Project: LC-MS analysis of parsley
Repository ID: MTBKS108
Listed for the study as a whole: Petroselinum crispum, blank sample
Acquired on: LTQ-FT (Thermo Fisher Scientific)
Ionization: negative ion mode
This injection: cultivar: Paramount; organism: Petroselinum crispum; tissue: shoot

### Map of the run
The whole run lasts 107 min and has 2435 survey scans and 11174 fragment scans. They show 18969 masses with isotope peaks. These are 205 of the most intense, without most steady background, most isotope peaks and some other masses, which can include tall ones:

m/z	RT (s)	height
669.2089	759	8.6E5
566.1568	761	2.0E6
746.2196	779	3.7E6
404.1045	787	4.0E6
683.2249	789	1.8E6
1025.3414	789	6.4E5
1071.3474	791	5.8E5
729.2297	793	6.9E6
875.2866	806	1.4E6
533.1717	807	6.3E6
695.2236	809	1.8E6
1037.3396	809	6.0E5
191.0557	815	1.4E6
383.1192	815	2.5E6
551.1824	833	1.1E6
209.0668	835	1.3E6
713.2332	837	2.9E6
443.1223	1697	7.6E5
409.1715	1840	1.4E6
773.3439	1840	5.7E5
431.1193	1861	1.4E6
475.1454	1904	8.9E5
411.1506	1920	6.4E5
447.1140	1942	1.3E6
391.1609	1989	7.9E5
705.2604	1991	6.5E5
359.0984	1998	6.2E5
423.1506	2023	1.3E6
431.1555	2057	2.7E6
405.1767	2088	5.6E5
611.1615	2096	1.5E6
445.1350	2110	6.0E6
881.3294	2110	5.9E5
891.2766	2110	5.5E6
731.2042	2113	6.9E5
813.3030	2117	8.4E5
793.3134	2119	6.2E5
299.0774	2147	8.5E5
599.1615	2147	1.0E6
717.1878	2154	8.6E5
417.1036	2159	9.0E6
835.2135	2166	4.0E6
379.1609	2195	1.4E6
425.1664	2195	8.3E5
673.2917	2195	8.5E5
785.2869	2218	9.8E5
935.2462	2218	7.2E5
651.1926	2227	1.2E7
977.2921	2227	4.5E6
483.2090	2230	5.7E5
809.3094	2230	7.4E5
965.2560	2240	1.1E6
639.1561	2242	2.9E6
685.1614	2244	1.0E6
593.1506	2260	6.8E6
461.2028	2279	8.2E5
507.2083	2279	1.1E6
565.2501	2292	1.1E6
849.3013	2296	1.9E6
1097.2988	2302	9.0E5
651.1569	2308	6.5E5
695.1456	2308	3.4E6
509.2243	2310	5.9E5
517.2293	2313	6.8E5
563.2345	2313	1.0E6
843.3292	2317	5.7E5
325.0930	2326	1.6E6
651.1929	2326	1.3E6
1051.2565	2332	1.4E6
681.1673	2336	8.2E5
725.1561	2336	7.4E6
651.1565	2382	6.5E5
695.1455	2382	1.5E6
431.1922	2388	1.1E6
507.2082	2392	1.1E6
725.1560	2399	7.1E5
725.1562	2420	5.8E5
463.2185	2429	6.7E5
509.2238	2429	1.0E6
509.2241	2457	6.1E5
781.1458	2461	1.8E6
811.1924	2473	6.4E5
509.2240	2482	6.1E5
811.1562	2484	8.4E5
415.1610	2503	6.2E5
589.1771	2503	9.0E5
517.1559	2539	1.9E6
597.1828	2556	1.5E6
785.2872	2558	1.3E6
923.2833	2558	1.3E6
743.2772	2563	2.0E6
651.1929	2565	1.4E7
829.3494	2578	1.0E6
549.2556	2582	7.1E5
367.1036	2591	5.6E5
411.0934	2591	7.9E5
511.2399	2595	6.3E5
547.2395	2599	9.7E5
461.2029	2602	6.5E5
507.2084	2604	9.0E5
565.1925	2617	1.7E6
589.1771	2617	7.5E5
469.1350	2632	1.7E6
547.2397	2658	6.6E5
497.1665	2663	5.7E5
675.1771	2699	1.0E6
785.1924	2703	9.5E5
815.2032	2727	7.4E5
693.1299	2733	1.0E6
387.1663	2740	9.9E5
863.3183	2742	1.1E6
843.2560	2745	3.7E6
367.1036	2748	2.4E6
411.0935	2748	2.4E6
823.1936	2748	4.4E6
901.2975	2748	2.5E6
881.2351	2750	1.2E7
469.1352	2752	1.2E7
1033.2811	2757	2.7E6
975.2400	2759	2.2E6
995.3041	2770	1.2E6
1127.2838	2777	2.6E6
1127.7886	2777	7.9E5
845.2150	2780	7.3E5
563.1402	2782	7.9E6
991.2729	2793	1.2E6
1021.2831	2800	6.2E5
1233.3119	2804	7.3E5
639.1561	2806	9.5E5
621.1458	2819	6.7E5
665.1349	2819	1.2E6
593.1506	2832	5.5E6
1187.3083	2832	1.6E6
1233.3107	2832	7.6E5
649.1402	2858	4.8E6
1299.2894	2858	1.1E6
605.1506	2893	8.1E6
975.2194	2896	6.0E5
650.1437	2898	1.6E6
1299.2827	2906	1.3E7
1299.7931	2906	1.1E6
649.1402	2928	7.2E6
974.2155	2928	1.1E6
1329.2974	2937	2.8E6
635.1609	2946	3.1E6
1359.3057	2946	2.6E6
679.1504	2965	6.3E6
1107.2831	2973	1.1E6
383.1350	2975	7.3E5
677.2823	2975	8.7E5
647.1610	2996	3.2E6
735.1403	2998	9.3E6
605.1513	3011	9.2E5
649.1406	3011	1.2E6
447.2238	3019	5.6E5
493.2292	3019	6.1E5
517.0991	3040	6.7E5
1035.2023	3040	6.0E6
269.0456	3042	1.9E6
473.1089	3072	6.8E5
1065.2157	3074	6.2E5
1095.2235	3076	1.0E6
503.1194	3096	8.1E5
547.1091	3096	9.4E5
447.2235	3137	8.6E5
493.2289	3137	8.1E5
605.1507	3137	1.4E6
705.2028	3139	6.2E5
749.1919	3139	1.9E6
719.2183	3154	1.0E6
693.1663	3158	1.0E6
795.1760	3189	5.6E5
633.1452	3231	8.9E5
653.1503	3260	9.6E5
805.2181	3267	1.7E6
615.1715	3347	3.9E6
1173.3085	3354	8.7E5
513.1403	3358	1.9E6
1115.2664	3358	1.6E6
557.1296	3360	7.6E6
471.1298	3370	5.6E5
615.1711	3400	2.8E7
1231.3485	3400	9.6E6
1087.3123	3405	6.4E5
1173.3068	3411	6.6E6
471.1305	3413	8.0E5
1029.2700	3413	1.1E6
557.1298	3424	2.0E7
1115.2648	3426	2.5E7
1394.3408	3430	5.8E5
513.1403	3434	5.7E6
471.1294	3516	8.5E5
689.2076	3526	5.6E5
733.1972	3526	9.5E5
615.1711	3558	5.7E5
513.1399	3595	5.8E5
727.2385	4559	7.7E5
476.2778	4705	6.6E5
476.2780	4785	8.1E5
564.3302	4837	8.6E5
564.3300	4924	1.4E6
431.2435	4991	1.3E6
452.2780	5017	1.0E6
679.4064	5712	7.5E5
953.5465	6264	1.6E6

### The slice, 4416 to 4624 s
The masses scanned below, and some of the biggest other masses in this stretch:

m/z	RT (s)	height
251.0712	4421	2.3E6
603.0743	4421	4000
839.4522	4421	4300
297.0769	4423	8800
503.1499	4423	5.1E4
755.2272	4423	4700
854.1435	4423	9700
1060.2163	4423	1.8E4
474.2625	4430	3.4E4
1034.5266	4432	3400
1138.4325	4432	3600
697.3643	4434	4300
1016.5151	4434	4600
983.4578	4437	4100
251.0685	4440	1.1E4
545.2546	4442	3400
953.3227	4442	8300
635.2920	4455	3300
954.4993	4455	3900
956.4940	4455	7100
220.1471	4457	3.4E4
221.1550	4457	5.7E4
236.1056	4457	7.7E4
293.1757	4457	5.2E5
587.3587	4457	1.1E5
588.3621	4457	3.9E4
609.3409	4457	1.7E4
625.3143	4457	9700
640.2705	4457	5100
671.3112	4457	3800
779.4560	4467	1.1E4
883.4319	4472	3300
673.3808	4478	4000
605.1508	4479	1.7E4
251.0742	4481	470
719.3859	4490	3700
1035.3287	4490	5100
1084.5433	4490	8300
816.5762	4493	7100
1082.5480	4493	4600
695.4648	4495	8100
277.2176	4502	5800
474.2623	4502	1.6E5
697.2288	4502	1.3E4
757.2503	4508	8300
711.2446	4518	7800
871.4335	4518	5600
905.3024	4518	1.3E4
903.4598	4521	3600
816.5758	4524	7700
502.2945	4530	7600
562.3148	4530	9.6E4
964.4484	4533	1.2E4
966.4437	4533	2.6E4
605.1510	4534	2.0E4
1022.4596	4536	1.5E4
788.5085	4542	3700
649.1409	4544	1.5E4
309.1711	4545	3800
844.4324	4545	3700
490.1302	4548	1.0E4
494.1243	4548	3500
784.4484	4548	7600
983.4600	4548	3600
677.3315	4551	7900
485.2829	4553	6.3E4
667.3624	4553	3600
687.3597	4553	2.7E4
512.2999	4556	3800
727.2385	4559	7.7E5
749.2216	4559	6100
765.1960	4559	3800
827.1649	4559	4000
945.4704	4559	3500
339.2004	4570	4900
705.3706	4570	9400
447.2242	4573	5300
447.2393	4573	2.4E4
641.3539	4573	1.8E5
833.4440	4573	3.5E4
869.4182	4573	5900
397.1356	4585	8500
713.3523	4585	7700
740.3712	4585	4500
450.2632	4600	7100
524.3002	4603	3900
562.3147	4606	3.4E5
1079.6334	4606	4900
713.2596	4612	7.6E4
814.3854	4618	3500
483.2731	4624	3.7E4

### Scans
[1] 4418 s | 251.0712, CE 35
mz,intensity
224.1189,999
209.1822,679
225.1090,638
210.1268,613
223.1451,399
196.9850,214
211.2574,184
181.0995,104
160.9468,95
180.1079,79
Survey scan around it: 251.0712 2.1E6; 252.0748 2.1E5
Ion formula probably C16H11O3-. This scan alone may not settle the call. Some main peaks are unassigned, so the spectrum may be mixed.

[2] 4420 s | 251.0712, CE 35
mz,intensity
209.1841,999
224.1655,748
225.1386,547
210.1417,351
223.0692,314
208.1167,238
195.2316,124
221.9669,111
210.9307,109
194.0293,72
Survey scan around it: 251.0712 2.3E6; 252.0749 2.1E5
Ion formula probably C16H11O3-. This scan alone may not settle the call. Some main peaks are unassigned, so the spectrum may be mixed.

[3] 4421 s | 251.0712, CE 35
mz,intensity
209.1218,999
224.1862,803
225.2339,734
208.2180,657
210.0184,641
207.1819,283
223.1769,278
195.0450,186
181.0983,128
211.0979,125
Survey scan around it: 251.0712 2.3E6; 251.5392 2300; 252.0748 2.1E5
Ion formula probably C16H11O3-. This scan alone may not settle the call. Some main peaks are unassigned, so the spectrum may be mixed.

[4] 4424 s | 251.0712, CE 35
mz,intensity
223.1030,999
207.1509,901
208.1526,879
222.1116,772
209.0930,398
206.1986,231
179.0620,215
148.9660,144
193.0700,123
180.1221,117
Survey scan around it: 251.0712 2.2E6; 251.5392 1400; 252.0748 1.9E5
Ion formula probably C16H11O3-. This scan alone may not settle the call.

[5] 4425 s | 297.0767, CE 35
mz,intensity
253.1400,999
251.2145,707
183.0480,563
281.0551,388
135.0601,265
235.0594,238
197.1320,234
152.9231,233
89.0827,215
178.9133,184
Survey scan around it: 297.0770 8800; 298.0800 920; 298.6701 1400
Appears at about the same time as scan 1, and the two masses fit one molecule, C16H12O3, as [M-H]- there and [M+HCOO]- here. That would make the ion C17H13O5-.

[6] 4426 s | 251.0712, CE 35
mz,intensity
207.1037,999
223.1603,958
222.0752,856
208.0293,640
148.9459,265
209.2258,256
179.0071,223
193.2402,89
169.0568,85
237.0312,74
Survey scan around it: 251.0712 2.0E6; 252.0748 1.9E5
Ion formula probably C16H11O3-. This scan alone may not settle the call.

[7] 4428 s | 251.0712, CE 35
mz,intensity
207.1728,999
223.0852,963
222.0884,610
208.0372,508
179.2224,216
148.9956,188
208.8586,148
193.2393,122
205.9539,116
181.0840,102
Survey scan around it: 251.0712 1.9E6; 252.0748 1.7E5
Ion formula probably C16H11O3-. This scan alone may not settle the call.

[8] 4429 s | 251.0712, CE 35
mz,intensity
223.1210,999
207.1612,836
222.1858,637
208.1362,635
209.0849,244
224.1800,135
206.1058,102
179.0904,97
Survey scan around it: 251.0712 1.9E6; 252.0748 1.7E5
Ion formula probably C16H11O3-. This scan alone may not settle the call.

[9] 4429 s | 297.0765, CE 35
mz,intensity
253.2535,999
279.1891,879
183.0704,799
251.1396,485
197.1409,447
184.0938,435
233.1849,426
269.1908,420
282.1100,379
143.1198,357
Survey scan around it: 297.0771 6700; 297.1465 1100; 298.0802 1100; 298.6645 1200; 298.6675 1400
Appears at about the same time as scan 1, and the two masses fit one molecule, C16H12O3, as [M-H]- there and [M+HCOO]- here. The ion is then C17H13O5-.

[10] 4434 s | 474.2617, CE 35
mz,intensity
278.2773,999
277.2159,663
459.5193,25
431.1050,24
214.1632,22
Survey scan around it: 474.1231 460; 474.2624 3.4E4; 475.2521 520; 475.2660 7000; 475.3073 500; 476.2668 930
Ion formula C23H41NO7P-; adduct and structure open. This scan alone may not settle the call. Some main peaks are unassigned, so the spectrum may be mixed.

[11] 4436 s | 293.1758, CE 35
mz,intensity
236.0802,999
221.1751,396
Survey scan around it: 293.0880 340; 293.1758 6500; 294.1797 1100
Ion formula probably C17H25O4-. Some main peaks are unassigned, so the spectrum may be mixed.

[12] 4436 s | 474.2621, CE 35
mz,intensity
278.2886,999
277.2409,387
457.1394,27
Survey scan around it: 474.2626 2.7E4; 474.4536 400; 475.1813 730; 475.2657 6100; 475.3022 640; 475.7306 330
Ion formula C23H41NO7P-; adduct and structure open. This scan alone may not settle the call. Some main peaks are unassigned, so the spectrum may be mixed.

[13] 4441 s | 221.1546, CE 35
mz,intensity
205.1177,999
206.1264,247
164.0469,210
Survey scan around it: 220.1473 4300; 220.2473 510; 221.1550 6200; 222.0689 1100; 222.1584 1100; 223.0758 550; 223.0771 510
C14H21O2-; most likely C14H22O2 as [M-H]-. No structure assigned. Some main peaks are unassigned, so the spectrum may be mixed.

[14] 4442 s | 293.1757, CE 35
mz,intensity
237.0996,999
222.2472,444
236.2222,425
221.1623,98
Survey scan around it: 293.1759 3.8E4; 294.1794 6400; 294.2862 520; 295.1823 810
Ion formula probably C17H25O4-. Some main peaks are unassigned, so the spectrum may be mixed.

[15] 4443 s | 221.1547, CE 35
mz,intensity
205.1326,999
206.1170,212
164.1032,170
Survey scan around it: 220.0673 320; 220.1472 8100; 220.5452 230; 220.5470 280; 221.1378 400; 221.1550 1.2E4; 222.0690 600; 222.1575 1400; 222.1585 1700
Ion formula probably C14H21O2-. This scan alone may not settle the call. Some main peaks are unassigned, so the spectrum may be mixed.

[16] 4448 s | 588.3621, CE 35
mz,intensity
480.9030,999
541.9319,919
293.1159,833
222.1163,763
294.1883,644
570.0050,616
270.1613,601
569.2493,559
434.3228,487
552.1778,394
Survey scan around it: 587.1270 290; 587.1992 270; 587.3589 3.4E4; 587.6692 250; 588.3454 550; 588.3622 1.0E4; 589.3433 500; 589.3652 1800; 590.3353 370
Ion formula probably C34H51O8-. What was isolated is the M+1 isotope of that ion.

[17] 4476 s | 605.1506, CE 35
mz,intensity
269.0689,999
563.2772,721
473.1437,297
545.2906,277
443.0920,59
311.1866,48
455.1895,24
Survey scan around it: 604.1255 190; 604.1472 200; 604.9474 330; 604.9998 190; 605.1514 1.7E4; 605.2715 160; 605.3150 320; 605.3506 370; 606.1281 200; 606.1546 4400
Ion formula probably C28H29O15-. This scan alone may not settle the call.

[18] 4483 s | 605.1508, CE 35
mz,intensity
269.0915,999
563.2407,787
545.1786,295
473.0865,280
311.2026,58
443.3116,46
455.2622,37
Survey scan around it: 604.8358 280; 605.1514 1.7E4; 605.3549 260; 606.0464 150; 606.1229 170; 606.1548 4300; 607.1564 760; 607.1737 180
Ion formula probably C28H29O15-. This scan alone may not settle the call. Some main peaks are unassigned, so the spectrum may be mixed.

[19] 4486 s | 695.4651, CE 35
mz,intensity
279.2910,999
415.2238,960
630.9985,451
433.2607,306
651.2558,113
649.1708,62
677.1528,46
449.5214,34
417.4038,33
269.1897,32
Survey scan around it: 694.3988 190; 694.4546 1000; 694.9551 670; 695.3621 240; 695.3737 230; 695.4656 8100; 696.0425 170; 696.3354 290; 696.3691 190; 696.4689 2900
Ion formula probably C39H68O8P-. Some main peaks are unassigned, so the spectrum may be mixed.

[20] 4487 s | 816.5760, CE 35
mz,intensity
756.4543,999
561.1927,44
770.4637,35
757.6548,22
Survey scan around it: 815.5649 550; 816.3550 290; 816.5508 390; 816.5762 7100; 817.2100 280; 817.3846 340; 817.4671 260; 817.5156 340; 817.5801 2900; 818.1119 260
Ion formula C44H83NO10P-; adduct and structure open. Some main peaks are unassigned, so the spectrum may be mixed.

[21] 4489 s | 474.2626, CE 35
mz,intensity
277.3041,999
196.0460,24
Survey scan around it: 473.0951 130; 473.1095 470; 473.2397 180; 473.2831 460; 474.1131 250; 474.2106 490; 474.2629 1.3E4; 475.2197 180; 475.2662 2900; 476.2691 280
Ion formula probably C23H41NO7P-. This scan alone may not settle the call. Some main peaks are unassigned, so the spectrum may be mixed.

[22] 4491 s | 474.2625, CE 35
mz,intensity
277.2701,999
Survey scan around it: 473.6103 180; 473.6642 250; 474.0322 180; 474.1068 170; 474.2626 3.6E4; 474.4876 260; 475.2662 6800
Ion formula probably C23H41NO7P-. This scan alone may not settle the call. Some main peaks are unassigned, so the spectrum may be mixed.

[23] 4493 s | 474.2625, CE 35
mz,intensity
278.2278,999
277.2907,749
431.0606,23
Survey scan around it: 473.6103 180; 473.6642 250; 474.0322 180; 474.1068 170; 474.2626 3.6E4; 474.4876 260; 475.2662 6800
Ion formula probably C23H41NO7P-.

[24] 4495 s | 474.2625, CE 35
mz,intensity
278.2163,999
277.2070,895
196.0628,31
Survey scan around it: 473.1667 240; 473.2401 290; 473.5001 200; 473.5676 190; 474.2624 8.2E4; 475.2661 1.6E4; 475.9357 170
A weak lead: LPE 18:3, C23H42NO7P, [M-H]-. This scan alone may not settle the call.

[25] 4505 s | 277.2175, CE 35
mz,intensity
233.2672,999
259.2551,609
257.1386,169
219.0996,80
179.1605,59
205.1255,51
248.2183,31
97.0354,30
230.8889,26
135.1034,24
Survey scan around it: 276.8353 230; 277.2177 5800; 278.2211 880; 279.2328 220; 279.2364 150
Ion formula C18H29O2-; adduct and structure open. May be an in-source fragment. Some main peaks are unassigned, so the spectrum may be mixed.

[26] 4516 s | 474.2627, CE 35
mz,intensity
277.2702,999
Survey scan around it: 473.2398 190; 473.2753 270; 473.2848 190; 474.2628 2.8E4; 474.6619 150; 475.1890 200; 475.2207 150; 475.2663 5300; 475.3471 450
Ion formula probably C23H41NO7P-. This scan alone may not settle the call. Some main peaks are unassigned, so the spectrum may be mixed.

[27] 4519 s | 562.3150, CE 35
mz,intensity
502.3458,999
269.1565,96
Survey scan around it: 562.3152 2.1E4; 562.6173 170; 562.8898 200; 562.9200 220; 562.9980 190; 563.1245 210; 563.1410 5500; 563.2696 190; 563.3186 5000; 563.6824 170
Ion formula probably C27H49NO9P-. This scan alone may not settle the call. Some main peaks are unassigned, so the spectrum may be mixed.

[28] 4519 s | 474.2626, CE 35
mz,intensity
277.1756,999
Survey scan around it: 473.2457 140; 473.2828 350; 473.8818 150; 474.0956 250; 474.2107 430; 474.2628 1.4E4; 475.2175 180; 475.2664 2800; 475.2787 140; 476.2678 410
Ion formula probably C23H41NO7P-. This scan alone may not settle the call. Some main peaks are unassigned, so the spectrum may be mixed.

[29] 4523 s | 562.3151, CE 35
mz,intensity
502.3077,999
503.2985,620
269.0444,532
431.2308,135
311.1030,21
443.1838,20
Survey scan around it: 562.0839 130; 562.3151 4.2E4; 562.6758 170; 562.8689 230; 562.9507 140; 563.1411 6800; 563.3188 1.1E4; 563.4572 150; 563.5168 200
Ion formula probably C27H49NO9P-. This scan alone may not settle the call.
Fragment ions: 502.3077 C26H47O7P-•

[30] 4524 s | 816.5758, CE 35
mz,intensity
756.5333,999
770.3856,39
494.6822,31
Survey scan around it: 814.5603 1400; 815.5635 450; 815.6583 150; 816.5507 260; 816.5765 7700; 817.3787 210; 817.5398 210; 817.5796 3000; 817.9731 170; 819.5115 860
Ion formula probably C44H83NO10P-.
Fragment ions: 756.5333 C42H77O9P-•

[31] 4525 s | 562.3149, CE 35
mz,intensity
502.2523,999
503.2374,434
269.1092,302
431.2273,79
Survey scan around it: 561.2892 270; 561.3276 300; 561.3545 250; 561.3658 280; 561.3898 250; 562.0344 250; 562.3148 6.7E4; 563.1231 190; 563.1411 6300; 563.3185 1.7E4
Ion formula probably C27H49NO9P-. This scan alone may not settle the call. Some main peaks are unassigned, so the spectrum may be mixed.

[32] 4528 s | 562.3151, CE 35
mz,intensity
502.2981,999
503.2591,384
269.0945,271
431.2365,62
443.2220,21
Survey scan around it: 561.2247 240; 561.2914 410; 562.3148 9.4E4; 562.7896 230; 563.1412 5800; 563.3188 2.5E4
Ion formula probably C27H49NO9P-. This scan alone may not settle the call.

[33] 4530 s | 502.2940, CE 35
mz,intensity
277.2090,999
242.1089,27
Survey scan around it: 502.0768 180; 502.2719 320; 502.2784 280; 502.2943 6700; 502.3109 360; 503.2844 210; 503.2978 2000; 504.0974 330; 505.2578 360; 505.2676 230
Ion formula probably C25H45NO7P-. Another ion of the same compound would help confirm this.

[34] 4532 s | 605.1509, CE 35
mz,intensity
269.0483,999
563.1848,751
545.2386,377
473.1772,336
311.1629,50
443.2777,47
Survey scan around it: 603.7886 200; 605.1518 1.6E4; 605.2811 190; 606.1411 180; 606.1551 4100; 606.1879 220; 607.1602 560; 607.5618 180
Ion formula C28H29O15-; adduct and structure open. This scan alone may not settle the call. Some main peaks are unassigned, so the spectrum may be mixed.

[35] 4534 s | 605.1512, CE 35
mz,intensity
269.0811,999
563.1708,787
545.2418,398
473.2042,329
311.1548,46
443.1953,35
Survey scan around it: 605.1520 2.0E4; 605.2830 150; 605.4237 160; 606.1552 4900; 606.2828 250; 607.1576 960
Ion formula C28H29O15-; adduct and structure open. This scan alone may not settle the call. Some main peaks are unassigned, so the spectrum may be mixed.

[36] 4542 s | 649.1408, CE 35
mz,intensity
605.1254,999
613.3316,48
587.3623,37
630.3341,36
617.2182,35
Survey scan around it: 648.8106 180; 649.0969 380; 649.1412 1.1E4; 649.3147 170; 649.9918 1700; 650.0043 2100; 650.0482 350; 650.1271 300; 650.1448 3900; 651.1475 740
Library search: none. Formula candidates: C37H24F3N2O4S- 0.17.

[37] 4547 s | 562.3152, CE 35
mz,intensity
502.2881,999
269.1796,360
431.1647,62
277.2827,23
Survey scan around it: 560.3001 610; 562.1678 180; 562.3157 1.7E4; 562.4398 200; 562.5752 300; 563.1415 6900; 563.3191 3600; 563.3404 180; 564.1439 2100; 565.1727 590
Ion formula probably C27H49NO9P-. Some main peaks are unassigned, so the spectrum may be mixed.

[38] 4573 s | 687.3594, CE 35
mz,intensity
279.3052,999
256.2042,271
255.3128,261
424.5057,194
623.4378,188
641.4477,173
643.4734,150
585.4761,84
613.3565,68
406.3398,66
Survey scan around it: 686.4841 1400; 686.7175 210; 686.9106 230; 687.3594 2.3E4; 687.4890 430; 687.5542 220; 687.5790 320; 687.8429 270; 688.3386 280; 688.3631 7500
Ion formula probably C34H55O14-.
Fragment ions: 279.3052 C20H39-

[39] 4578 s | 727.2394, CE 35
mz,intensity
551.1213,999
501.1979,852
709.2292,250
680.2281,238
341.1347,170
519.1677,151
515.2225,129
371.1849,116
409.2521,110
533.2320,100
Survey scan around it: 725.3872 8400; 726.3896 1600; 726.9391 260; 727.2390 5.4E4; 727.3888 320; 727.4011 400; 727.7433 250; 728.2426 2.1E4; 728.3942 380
Level 4: C37H45BrFN2O7-.
Fragment ions: 371.1849 C22H27O5- | 515.2225 C32H32FO5- | 680.2281 C36H42BrFN2O5-• | 709.2292 C37H43BrFN2O6- loss of H2O

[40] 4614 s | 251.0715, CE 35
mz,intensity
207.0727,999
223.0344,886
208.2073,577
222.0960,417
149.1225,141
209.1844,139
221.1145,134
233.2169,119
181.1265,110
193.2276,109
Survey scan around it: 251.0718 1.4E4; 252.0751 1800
Ion formula probably C16H11O3-. This scan alone may not settle the call.

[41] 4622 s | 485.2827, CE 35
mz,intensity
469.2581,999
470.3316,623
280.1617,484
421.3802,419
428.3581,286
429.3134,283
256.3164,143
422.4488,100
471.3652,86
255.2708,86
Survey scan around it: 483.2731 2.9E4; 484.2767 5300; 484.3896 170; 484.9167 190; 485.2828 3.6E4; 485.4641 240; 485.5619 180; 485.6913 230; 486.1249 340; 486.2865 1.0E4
Ion formula probably C29H42O4P-. Some main peaks are unassigned, so the spectrum may be mixed.

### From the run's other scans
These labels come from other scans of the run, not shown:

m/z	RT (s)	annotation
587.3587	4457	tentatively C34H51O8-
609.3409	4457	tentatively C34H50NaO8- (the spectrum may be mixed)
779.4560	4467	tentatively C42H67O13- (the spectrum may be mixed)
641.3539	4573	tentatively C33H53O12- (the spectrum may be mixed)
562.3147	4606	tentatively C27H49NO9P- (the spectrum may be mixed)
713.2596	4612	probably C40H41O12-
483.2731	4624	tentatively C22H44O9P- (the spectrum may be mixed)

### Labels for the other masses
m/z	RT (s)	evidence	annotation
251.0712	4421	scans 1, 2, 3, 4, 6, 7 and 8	tentatively C16H11O3- (the spectrum may be mixed), which with 297.0769 and 503.1499 fits [M-H]- of C16H12O3
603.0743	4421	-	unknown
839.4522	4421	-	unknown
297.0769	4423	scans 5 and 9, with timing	probably [M+HCOO]- of the molecule that gives 251.0712 (tentatively C16H12O3)
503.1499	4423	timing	probably [2M-H]- of the molecule that gives 251.0712 (tentatively C16H12O3)
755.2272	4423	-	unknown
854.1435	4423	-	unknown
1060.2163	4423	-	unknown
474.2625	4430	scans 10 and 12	probably C23H41NO7P- (the spectrum may be mixed)
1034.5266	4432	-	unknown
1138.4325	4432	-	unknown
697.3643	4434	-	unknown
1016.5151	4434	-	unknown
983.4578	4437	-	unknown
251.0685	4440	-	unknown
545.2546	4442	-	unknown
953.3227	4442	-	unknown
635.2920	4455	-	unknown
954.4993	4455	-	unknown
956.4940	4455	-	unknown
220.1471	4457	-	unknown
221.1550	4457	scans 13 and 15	probably C14H22O2 [M-H]- (the spectrum may be mixed)
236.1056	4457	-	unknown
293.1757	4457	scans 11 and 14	tentatively C17H25O4- (the spectrum may be mixed)
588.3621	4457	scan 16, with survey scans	probably an isotope peak of 587.3587
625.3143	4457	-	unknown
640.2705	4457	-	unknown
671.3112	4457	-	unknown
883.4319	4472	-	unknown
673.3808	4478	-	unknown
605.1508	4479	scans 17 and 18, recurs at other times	tentatively C28H29O15- (perhaps background, or a peak's tail)
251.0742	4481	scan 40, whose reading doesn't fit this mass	unknown
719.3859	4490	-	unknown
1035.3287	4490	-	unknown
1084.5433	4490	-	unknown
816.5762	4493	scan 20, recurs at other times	probably C44H83NO10P- (the spectrum may be mixed) (perhaps background, or a peak's tail)
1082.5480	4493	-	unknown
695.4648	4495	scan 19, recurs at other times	tentatively C39H68O8P- (the spectrum may be mixed) (perhaps background, or a peak's tail)
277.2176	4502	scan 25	probably C18H29O2- (the spectrum may be mixed)
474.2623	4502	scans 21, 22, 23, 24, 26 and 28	tentatively LPE 18:3, C23H42NO7P [M-H]-
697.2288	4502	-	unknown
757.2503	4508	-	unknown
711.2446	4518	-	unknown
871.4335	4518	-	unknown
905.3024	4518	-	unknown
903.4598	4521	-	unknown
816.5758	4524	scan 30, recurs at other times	tentatively C44H83NO10P- (perhaps background, or a peak's tail)
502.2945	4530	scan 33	tentatively C25H45NO7P-
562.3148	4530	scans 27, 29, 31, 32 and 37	tentatively C27H49NO9P- (the spectrum may be mixed)
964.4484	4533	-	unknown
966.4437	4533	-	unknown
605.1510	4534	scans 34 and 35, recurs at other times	probably C28H29O15- (the spectrum may be mixed) (perhaps background, or a peak's tail)
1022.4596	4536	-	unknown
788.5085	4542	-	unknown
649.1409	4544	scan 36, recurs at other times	unknown (perhaps background, or a peak's tail)
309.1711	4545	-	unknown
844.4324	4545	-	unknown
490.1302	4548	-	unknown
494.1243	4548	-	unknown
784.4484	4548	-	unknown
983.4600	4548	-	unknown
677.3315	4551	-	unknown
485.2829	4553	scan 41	tentatively C29H42O4P- (the spectrum may be mixed)
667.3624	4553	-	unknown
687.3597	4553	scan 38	tentatively C34H55O14-
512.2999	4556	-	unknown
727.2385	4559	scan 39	C37H45BrFN2O7-
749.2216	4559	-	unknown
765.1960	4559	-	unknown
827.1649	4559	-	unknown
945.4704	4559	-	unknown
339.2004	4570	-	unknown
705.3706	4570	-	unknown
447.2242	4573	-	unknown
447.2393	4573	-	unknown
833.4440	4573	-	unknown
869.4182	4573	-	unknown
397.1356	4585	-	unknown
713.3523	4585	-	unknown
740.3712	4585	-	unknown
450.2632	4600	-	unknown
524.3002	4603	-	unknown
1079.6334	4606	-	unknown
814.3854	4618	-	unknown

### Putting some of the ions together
- At 4421 s, 3 masses probably come from one molecule, C16H12O3: 251.0712 [M-H]-, 297.0769 [M+HCOO]- and 503.1499 [2M-H]-.